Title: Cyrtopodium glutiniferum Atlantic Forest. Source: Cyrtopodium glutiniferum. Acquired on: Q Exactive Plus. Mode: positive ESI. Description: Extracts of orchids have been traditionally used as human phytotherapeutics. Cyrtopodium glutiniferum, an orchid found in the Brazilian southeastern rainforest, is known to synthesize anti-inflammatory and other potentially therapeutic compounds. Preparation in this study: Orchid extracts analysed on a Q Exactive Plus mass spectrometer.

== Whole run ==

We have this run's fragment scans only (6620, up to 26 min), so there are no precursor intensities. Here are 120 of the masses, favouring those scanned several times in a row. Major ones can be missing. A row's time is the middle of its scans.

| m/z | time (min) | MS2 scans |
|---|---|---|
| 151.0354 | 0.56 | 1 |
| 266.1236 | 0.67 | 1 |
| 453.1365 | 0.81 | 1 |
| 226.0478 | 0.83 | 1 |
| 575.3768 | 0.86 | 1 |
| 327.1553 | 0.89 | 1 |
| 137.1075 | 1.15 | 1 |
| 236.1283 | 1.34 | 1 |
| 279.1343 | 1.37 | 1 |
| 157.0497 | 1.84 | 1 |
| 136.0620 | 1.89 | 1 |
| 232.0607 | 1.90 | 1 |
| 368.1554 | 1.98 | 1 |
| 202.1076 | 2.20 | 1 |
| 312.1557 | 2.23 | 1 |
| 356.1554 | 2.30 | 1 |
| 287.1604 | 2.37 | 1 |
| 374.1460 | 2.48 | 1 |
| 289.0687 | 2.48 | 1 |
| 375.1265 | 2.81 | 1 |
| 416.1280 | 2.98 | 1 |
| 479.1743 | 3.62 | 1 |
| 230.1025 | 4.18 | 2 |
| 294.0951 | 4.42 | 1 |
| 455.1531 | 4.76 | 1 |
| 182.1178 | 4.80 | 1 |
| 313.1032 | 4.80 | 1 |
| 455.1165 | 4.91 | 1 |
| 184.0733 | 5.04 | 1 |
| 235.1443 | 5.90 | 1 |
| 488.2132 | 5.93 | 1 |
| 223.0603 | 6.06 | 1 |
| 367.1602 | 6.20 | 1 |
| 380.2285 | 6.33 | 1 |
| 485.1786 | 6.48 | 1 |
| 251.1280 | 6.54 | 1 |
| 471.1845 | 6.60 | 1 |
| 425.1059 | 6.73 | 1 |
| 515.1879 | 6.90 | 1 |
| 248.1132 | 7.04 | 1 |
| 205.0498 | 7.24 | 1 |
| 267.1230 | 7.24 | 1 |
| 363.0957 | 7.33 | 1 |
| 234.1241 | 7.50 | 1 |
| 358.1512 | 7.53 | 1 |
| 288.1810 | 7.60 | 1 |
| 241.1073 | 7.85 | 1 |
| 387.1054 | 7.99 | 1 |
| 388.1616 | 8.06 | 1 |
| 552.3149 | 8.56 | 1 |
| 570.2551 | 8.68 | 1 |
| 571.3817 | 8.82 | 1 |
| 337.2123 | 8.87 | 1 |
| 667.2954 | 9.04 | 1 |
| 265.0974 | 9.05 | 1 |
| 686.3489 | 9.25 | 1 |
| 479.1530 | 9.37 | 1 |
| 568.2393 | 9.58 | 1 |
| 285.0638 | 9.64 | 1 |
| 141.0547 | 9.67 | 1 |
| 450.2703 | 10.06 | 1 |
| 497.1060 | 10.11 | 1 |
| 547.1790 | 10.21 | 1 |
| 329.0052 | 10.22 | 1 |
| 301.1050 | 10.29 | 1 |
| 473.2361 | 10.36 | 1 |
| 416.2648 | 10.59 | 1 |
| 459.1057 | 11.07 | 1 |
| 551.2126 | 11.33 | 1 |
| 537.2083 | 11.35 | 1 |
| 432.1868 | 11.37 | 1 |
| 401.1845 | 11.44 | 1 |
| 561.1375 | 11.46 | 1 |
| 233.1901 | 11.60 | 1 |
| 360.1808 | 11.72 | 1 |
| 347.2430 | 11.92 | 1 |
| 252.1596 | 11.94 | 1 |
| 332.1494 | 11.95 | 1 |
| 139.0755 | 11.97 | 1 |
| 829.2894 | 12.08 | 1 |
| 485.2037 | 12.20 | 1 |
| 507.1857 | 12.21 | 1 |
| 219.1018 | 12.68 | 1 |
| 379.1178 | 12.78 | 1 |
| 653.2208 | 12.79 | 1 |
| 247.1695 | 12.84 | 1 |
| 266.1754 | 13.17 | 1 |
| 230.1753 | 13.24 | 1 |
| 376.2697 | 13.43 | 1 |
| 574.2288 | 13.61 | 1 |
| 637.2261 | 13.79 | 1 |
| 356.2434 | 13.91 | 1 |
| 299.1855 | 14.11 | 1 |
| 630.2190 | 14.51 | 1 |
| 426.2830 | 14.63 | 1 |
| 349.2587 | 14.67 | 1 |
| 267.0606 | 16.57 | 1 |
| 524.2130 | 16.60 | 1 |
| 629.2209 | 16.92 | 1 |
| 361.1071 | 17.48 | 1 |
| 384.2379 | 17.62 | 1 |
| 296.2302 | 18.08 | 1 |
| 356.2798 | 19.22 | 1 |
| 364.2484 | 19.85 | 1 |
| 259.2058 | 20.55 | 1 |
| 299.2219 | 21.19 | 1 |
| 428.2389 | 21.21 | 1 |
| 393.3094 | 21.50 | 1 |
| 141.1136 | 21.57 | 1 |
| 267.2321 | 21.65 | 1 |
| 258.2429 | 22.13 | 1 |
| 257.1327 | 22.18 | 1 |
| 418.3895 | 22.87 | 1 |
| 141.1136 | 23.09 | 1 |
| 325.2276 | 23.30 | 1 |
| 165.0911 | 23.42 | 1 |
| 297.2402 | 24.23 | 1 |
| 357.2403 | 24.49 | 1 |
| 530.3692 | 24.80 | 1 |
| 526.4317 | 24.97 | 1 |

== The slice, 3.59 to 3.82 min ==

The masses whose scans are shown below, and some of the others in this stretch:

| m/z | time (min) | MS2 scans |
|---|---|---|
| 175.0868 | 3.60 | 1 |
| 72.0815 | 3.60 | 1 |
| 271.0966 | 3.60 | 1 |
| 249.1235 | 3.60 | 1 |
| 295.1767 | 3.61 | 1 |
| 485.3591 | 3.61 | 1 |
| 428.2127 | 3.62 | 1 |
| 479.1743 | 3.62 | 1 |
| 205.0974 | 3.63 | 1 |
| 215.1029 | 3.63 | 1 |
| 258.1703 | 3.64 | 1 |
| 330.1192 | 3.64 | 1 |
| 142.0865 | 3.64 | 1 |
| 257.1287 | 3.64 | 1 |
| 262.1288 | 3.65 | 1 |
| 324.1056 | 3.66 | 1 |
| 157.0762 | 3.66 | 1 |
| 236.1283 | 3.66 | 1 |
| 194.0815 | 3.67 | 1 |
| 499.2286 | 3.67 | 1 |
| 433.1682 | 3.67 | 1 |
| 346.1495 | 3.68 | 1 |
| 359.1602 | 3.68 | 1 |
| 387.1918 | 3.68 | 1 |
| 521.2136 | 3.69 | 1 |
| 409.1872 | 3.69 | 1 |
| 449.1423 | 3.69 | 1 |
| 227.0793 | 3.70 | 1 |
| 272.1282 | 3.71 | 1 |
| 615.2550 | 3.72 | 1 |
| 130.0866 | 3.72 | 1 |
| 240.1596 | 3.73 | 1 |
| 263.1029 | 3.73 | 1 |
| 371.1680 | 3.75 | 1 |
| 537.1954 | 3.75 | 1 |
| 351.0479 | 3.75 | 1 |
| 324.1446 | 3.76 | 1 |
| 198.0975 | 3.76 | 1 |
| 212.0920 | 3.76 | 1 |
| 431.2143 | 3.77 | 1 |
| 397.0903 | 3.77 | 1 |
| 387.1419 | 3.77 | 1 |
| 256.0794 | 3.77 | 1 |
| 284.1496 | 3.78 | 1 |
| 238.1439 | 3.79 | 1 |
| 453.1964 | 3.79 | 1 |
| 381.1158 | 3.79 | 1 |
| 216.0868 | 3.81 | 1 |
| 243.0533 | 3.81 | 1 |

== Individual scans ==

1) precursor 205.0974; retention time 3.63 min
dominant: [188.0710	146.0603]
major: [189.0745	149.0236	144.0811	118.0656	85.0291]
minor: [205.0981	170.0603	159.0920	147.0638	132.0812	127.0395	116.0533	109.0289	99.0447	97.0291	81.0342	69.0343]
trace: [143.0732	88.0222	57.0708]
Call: Formula C11H12N2O2, ion [M+H]+. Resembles Tryptophan (NC(Cc1c[nH]c2ccccc12)C(=O)O) but not peak for peak; possibly an isomer. Could also be O=C(O)CNCc1c[nH]c2ccccc12. Compound class: Indoles and derivatives.
Assigned peaks:
  118.0656: C8H8N+
  132.0812: C9H10N+
  144.0811: C10H10N+
  146.0603: C9H8NO+
  159.0920: C10H11N2+
  170.0603: C11H8NO+
  188.0710: C11H10NO2+
  205.0981: C11H13N2O2+ precursor

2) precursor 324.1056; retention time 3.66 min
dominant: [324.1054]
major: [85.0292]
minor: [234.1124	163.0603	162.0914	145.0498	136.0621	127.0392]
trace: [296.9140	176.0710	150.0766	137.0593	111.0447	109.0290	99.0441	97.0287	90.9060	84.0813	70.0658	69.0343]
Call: Ion formula probably C13H19NNaO7+. This ion alone may not settle the call. Confidence 0.76.
Assigned peaks:
  69.0343: C4H5O+
  70.0658: C4H8N+
  84.0813: C5H10N+
  85.0292: C4H5O2+
  97.0287: C5H5O2+
  99.0441: C5H7O2+
  109.0290: C6H5O2+
  111.0447: C6H7O2+
  127.0392: C6H7O3+
  137.0593: C8H9O2+
  145.0498: C6H9O4+
  150.0766: C5H12NO4+
  162.0914: C10H12NO+
  163.0603: C6H11O5+
  176.0710: C10H10NO2+
  324.1054: C13H19NNaO7+ precursor

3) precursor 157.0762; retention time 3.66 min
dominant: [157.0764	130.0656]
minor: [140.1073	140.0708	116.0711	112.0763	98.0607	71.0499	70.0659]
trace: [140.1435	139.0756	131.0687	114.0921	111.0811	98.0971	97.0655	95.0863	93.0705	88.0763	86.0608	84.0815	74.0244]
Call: C10H9N2+; most likely C10H8N2 as [M+H]+. No structure assigned. Confidence 0.97.
Assigned peaks:
  130.0656: C9H8N+
  157.0764: C10H9N2+ precursor

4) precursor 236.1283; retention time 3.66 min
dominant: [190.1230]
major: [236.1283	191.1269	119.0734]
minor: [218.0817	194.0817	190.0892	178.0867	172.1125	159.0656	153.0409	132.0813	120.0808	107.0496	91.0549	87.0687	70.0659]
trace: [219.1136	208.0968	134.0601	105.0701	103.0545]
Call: C13H18NO3+; most likely C13H17NO3 as [M+H]+. No structure assigned. Confidence 0.95. Likely class: Carboxylic acids and derivatives.
Assigned peaks:
  70.0659: C4H8N+
  91.0549: C7H7+
  107.0496: C7H7O+
  119.0734: C8H9N+•
  120.0808: C8H10N+
  132.0813: C9H10N+
  172.1125: C12H14N+
  178.0867: C10H12NO2+
  190.1230: C12H16NO+
  194.0817: C10H12NO3+
  236.1283: C13H18NO3+ precursor
Ranked candidates for C13H17NO3 [M+H]+:
  19% CC(=O)C(C)NC(Cc1ccccc1)C(=O)O (in silico)
  81% not listed

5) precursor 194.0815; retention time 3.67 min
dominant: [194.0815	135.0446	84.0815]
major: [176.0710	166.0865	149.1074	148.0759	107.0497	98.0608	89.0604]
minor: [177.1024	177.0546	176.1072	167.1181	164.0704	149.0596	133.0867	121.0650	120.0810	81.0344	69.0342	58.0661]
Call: The ion is C10H12NO3+. Confidence 1.00.
Assigned peaks:
  58.0661: C3H8N+
  69.0342: C4H5O+
  81.0344: C5H5O+
  89.0604: C4H9O2+
  98.0608: C5H8NO+
  107.0497: C7H7O+
  120.0810: C8H10N+
  121.0650: C8H9O+
  135.0446: C8H7O2+
  148.0759: C9H10NO+
  149.0596: C9H9O2+
  164.0704: C9H10NO2+
  166.0865: C9H12NO2+
  176.0710: C10H10NO2+
  177.0546: C10H9O3+
  194.0815: C10H12NO3+ precursor

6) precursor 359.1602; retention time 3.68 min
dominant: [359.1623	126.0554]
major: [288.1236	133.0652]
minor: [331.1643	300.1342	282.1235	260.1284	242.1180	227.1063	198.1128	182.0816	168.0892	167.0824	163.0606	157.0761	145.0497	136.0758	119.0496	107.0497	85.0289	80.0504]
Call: Tentative formulas, best first: C19H23N2O5+, score 0.50. The first would be C19H22N2O5 as [M+H]+. If C19H23N2O5+: peaks explained: 288.1236 C16H18NO4+, 260.1284 C15H18NO3+, 242.1180 C15H16NO2+, 198.1128 C10H16NO3+, 182.0816 C9H12NO3+, 167.0824 C8H11N2O2+, 163.0606 C6H11O5+, 157.0761 C10H9N2+, 145.0497 C6H9O4+, 136.0758 C8H10NO+, 133.0652 C9H9O+, 126.0554 C6H8NO2+, 119.0496 C8H7O+, 107.0497 C7H7O+, 85.0289 C4H5O2+, 80.0504 C5H6N+.

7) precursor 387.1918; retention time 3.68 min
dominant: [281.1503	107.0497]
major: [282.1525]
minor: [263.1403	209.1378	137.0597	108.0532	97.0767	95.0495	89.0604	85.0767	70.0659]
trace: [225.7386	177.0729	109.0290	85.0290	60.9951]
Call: Tentative formulas, best first: C21H27N2O5+, score 0.89. The first would be C21H26N2O5 as [M+H]+. If C21H27N2O5+: peaks explained: 281.1503 C14H21N2O4+, 263.1403 C14H19N2O3+, 137.0597 C8H9O2+, 107.0497 C7H7O+, 97.0767 C5H9N2+, 95.0495 C6H7O+, 85.0767 C4H9N2+, 70.0659 C4H8N+.

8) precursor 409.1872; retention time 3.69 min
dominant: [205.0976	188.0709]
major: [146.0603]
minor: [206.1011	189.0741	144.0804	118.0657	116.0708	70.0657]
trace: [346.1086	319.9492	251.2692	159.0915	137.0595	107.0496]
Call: Comes out with scan 1, and the two masses fit one molecule, C11H12N2O2, as [M+H]+ there and [2M+H]+ here. That would make the ion C22H25N4O4+.
Assigned peaks:
  70.0657: C4H8N+
  116.0708: C5H10NO2+
  118.0657: C8H8N+
  146.0603: C9H8NO+
  188.0709: C11H10NO2+
  205.0976: C11H13N2O2+

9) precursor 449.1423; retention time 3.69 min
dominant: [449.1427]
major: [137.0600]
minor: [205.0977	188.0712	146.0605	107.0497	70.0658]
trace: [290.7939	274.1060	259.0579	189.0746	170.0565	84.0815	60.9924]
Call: Small ions: 170.0565 C6H8N3O3+, 107.0497 C7H7O+, 84.0815 C5H10N+, 70.0658 C4H8N+. Possible markers: 70.0658 (proline immonium).

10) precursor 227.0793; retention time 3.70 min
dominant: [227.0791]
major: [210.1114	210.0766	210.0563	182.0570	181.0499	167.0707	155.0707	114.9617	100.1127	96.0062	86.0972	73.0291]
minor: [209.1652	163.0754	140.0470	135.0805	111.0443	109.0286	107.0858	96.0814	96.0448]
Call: Comes out with scan 1, and together they fit one molecule, C11H12N2O2, as [M+H]+ there and [M+Na]+ here. The ion is then C11H12N2NaO2+.
Assigned peaks:
  73.0291: C3H5O2+
  96.0062: C2H3NNaO2+
  96.0448: C5H6NO+
  96.0814: C6H10N+
  107.0858: C8H11+
  109.0286: C6H5O2+
  111.0443: C6H7O2+
  135.0805: C9H11O+
  140.0470: C8H7NNa+
  155.0707: C9H10NNa+•
  163.0754: C10H11O2+
  167.0707: C10H10NNa+•
  181.0499: C10H8NNaO+•
  210.0766: C11H11N2NaO+•
  227.0791: C11H12N2NaO2+ precursor

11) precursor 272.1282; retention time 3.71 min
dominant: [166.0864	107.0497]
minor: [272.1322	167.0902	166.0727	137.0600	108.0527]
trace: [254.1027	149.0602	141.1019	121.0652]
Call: C16H18NO3+; most likely C16H17NO3 as [M+H]+. No structure assigned. Confidence 0.97.
Assigned peaks:
  107.0497: C7H7O+
  137.0600: C8H9O2+
  166.0864: C9H12NO2+
  272.1322: C16H18NO3+ precursor
Ranked candidates for C16H17NO3 [M+H]+:
  9% Oc1ccc(CN2CCc3cc(O)c(O)cc3C2)cc1 (in silico)
  4% 2-[(4-hydroxyphenyl)methylamino]-3-phenylpropanoic acid, O=C(O)C(Cc1ccccc1)NCc1ccc(O)cc1
  87% not listed

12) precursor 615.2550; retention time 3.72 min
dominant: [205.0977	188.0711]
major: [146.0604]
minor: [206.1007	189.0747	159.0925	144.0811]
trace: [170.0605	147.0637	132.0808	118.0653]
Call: Small ions: 146.0604 C9H8NO+, 144.0811 C10H10N+.

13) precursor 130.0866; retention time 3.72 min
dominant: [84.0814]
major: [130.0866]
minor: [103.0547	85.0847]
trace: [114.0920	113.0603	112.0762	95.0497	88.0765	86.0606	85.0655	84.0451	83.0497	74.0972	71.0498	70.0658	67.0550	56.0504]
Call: C6H12NO2+; most likely C6H11NO2 as [M+H]+. No structure assigned. Confidence 0.91.
Assigned peaks:
  84.0814: C5H10N+
  130.0866: C6H12NO2+ precursor

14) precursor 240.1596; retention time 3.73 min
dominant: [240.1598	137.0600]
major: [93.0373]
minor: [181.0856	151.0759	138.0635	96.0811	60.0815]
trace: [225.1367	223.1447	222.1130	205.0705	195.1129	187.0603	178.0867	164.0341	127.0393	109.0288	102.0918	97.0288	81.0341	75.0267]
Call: Ion formula probably C13H22NO3+. Confidence 0.79.
Assigned peaks:
  60.0815: C3H10N+
  96.0811: C6H10N+
  97.0288: C5H5O2+
  102.0918: C5H12NO+
  127.0393: C6H7O3+
  137.0600: C8H9O2+
  151.0759: C9H11O2+
  178.0867: C10H12NO2+
  240.1598: C13H22NO3+ precursor

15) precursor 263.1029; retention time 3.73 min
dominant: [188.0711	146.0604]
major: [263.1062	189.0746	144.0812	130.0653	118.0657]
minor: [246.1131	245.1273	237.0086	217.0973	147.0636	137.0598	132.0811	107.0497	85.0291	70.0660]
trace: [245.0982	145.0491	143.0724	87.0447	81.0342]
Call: C13H15N2O4+; most likely C13H14N2O4 as [M+H]+. No structure assigned. Confidence 0.96. Likely class: Indoles and derivatives.
Assigned peaks:
  70.0660: C4H8N+
  85.0291: C4H5O2+
  107.0497: C7H7O+
  118.0657: C8H8N+
  130.0653: C9H8N+
  132.0811: C9H10N+
  137.0598: C8H9O2+
  144.0812: C10H10N+
  146.0604: C9H8NO+
  188.0711: C11H10NO2+
  217.0973: C12H13N2O2+
  263.1062: C13H15N2O4+ precursor

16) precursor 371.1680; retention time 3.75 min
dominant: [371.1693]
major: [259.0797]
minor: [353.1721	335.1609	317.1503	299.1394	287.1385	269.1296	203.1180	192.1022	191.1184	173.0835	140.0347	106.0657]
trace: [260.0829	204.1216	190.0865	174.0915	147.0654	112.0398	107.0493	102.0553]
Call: Small ions: 140.0347 C6H6NO3+, 112.0398 C5H6NO2+, 107.0493 C7H7O+, 106.0657 C7H8N+, 102.0553 C4H8NO2+.

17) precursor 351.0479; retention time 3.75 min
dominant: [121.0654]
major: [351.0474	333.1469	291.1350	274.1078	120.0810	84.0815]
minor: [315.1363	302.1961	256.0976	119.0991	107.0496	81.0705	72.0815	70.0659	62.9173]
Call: Small ions: 121.0654 C8H9O+, 120.0810 C8H10N+, 107.0496 C7H7O+, 84.0815 C5H10N+, 72.0815 C4H10N+, 70.0659 C4H8N+. Possible markers: 120.0810 (phenylalanine immonium), 84.0815 (lysine or pipecolate immonium).

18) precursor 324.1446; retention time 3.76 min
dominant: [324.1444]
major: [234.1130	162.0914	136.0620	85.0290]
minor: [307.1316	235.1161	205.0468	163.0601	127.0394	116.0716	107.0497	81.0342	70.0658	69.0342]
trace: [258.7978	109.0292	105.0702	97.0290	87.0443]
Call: Neutral losses: C6H10O5 to 162.0914. Small ions: 136.0620 C5H6N5+, 127.0394 C6H7O3+, 109.0292 C6H5O2+, 107.0497 C7H7O+, 105.0702 C8H9+, 97.0290 C5H5O2+, 87.0443 C4H7O2+, 85.0290 C4H5O2+, 81.0342 C5H5O+, 70.0658 C4H8N+, 69.0342 C4H5O+. Possible markers: 136.0620 (protonated adenine).

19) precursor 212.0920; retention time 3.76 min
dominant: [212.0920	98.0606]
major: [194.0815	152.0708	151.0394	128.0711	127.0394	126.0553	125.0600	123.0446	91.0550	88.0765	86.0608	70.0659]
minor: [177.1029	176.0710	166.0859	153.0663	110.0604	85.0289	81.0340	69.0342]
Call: The ion is C10H14NO4+. Confidence 0.99.
Assigned peaks:
  69.0342: C4H5O+
  70.0659: C4H8N+
  81.0340: C5H5O+
  85.0289: C4H5O2+
  86.0608: C4H8NO+
  88.0765: C4H10NO+
  91.0550: C7H7+
  98.0606: C5H8NO+
  110.0604: C6H8NO+
  123.0446: C7H7O2+
  125.0600: C7H9O2+
  126.0553: C6H8NO2+
  127.0394: C6H7O3+
  128.0711: C6H10NO2+
  151.0394: C8H7O3+
  152.0708: C8H10NO2+
  176.0710: C10H10NO2+
  194.0815: C10H12NO3+
  212.0920: C10H14NO4+ precursor

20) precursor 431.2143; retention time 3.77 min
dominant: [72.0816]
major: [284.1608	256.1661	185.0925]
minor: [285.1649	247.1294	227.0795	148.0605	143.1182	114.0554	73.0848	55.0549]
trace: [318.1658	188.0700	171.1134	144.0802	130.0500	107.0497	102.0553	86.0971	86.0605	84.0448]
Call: C18H31N4O8+; most likely C18H30N4O8 as [M+H]+. No structure assigned. Confidence 1.00. Likely class: Carboxylic acids and derivatives.
Assigned peaks:
  55.0549: C4H7+
  72.0816: C4H10N+
  114.0554: C5H8NO2+
  143.1182: C7H15N2O+
  148.0605: C5H10NO4+
  185.0925: C8H13N2O3+
  247.1294: C10H19N2O5+
  256.1661: C12H22N3O3+
  284.1608: C13H22N3O4+
Ranked candidates for C18H30N4O8 [M+H]+:
  19% CC(=O)NC(C)C(=O)NC(C)C(=O)NC(C(=O)NC(CCC(=O)O)C(=O)O)C(C)C (in silico)
  81% not listed

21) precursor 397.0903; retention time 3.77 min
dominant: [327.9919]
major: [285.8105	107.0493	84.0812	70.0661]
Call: Small ions: 107.0493 C7H7O+, 84.0812 C5H10N+. Possible markers: 84.0812 (lysine or pipecolate immonium).

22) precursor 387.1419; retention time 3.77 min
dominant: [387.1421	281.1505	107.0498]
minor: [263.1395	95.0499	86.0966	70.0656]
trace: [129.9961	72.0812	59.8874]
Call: Small ions: 107.0498 C7H7O+, 95.0499 C6H7O+, 86.0966 C5H12N+, 72.0812 C4H10N+, 70.0656 C4H8N+.

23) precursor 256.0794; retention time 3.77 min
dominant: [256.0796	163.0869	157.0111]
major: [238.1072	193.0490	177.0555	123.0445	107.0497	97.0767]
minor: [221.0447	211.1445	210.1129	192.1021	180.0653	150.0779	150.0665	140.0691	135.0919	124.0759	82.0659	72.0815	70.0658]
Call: Ion formula probably C9H15NNaO6+. This ion alone may not settle the call.

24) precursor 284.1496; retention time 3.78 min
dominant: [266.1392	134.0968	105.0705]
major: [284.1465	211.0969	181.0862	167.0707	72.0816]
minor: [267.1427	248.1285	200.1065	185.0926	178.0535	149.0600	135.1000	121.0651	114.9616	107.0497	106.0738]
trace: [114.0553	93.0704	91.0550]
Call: C14H22NO5+; most likely C14H21NO5 as [M+H]+. No structure assigned. Confidence 0.84.
Assigned peaks:
  72.0816: C4H10N+
  105.0705: C8H9+
  107.0497: C7H7O+
  121.0651: C8H9O+
  134.0968: C9H12N+
  149.0600: C9H9O2+
  167.0707: C9H11O3+
  181.0862: C10H13O3+
  211.0969: C11H15O4+
  248.1285: C14H18NO3+
  266.1392: C14H20NO4+

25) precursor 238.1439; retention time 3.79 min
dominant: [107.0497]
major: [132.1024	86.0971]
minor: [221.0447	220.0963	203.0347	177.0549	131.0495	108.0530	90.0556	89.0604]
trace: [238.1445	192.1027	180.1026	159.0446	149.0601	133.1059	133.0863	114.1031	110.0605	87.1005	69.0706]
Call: C13H20NO3+; most likely C13H19NO3 as [M+H]+. No structure assigned. Confidence 0.97. Likely class: Carboxylic acids and derivatives.
Assigned peaks:
  86.0971: C5H12N+
  90.0556: C3H8NO2+
  107.0497: C7H7O+
  132.1024: C6H14NO2+
  238.1445: C13H20NO3+ precursor

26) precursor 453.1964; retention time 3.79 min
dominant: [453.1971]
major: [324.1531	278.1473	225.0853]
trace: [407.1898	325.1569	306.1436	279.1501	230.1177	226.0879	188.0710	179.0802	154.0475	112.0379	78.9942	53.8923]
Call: Comes out with scan 20, and the two masses fit one molecule, C18H30N4O8, as [M+H]+ there and [M+Na]+ here. The ion is then C18H30N4NaO8+.
Assigned peaks:
  112.0379: C3H7NNaO2+
  179.0802: C7H12N2NaO2+
  188.0710: C11H10NO2+
  225.0853: C8H14N2NaO4+
  230.1177: C14H16NO2+
  306.1436: C13H21N3NaO4+
  453.1971: C18H30N4NaO8+ precursor

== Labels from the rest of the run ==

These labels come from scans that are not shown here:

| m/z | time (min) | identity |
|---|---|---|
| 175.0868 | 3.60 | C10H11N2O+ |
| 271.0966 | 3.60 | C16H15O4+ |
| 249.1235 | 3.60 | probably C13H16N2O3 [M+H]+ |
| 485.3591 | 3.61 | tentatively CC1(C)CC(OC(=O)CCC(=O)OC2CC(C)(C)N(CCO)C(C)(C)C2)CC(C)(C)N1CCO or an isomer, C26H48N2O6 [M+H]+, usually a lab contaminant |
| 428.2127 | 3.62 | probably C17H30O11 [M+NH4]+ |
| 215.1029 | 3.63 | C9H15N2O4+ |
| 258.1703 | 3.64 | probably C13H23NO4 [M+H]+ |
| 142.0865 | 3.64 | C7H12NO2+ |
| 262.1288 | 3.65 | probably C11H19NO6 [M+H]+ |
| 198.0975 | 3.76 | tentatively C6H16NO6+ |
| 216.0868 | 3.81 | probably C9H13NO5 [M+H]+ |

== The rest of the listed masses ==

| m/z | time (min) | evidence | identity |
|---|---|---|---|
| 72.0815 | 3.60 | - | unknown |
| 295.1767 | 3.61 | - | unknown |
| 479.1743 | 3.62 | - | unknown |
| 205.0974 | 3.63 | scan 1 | tentatively Tryptophan or an isomer, C11H12N2O2 [M+H]+ |
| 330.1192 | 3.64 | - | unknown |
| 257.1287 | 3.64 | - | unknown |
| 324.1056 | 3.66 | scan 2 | tentatively C13H19NNaO7+ |
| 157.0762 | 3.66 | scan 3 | probably C10H8N2 [M+H]+ |
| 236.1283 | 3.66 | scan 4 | probably C13H17NO3 [M+H]+ |
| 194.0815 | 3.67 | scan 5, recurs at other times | C10H12NO3+ (perhaps background, or a peak's tail) |
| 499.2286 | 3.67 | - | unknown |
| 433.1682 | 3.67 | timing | probably [M+Na]+ of the molecule that gives 428.2127 (C17H30O11) |
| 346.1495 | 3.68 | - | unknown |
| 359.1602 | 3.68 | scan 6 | unknown |
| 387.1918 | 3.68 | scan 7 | unknown |
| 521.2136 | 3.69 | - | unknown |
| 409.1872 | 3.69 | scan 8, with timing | probably [2M+H]+ of the molecule that gives 205.0974 (tentatively Tryptophan or an isomer) |
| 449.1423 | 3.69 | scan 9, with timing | probably [M+K]+ of the molecule that gives 428.2127 (C17H30O11) |
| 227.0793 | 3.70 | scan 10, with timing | probably [M+Na]+ of the molecule that gives 205.0974 (tentatively Tryptophan or an isomer) |
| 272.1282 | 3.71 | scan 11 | probably C16H17NO3 [M+H]+ |
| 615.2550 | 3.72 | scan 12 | unknown |
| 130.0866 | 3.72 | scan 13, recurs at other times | probably C6H11NO2 [M+H]+ (perhaps background, or a peak's tail) |
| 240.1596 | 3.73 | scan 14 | tentatively C13H22NO3+ |
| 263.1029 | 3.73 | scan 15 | probably C13H14N2O4 [M+H]+ |
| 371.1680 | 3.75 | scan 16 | unknown |
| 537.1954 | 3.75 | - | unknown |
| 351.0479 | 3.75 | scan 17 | unknown |
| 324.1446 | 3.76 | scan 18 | unknown |
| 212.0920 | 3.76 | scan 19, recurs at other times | C10H14NO4+ (perhaps background, or a peak's tail) |
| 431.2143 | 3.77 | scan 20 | probably C18H30N4O8 [M+H]+ |
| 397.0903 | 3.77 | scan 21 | unknown |
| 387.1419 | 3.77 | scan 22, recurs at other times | unknown (perhaps background, or a peak's tail) |
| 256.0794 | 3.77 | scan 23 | tentatively C9H15NNaO6+ |
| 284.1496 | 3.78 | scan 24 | probably C14H21NO5 [M+H]+ |
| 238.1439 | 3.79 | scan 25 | probably C13H19NO3 [M+H]+ |
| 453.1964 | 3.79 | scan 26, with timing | probably [M+Na]+ of the molecule that gives 431.2143 (C18H30N4O8) |
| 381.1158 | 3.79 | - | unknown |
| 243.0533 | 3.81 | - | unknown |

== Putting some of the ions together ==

- At 3.62 min, 3 masses probably come from one molecule, C17H30O11: 428.2127 [M+NH4]+, 433.1682 [M+Na]+ and 449.1423 [M+K]+.
- At 3.63 min, 3 masses probably come from one molecule, tentatively Tryptophan or an isomer (C11H12N2O2): 205.0974 [M+H]+, 227.0793 [M+Na]+ and 409.1872 [2M+H]+.
- At 3.77 min, 2 masses probably come from one molecule, C18H30N4O8: 431.2143 [M+H]+ and 453.1964 [M+Na]+.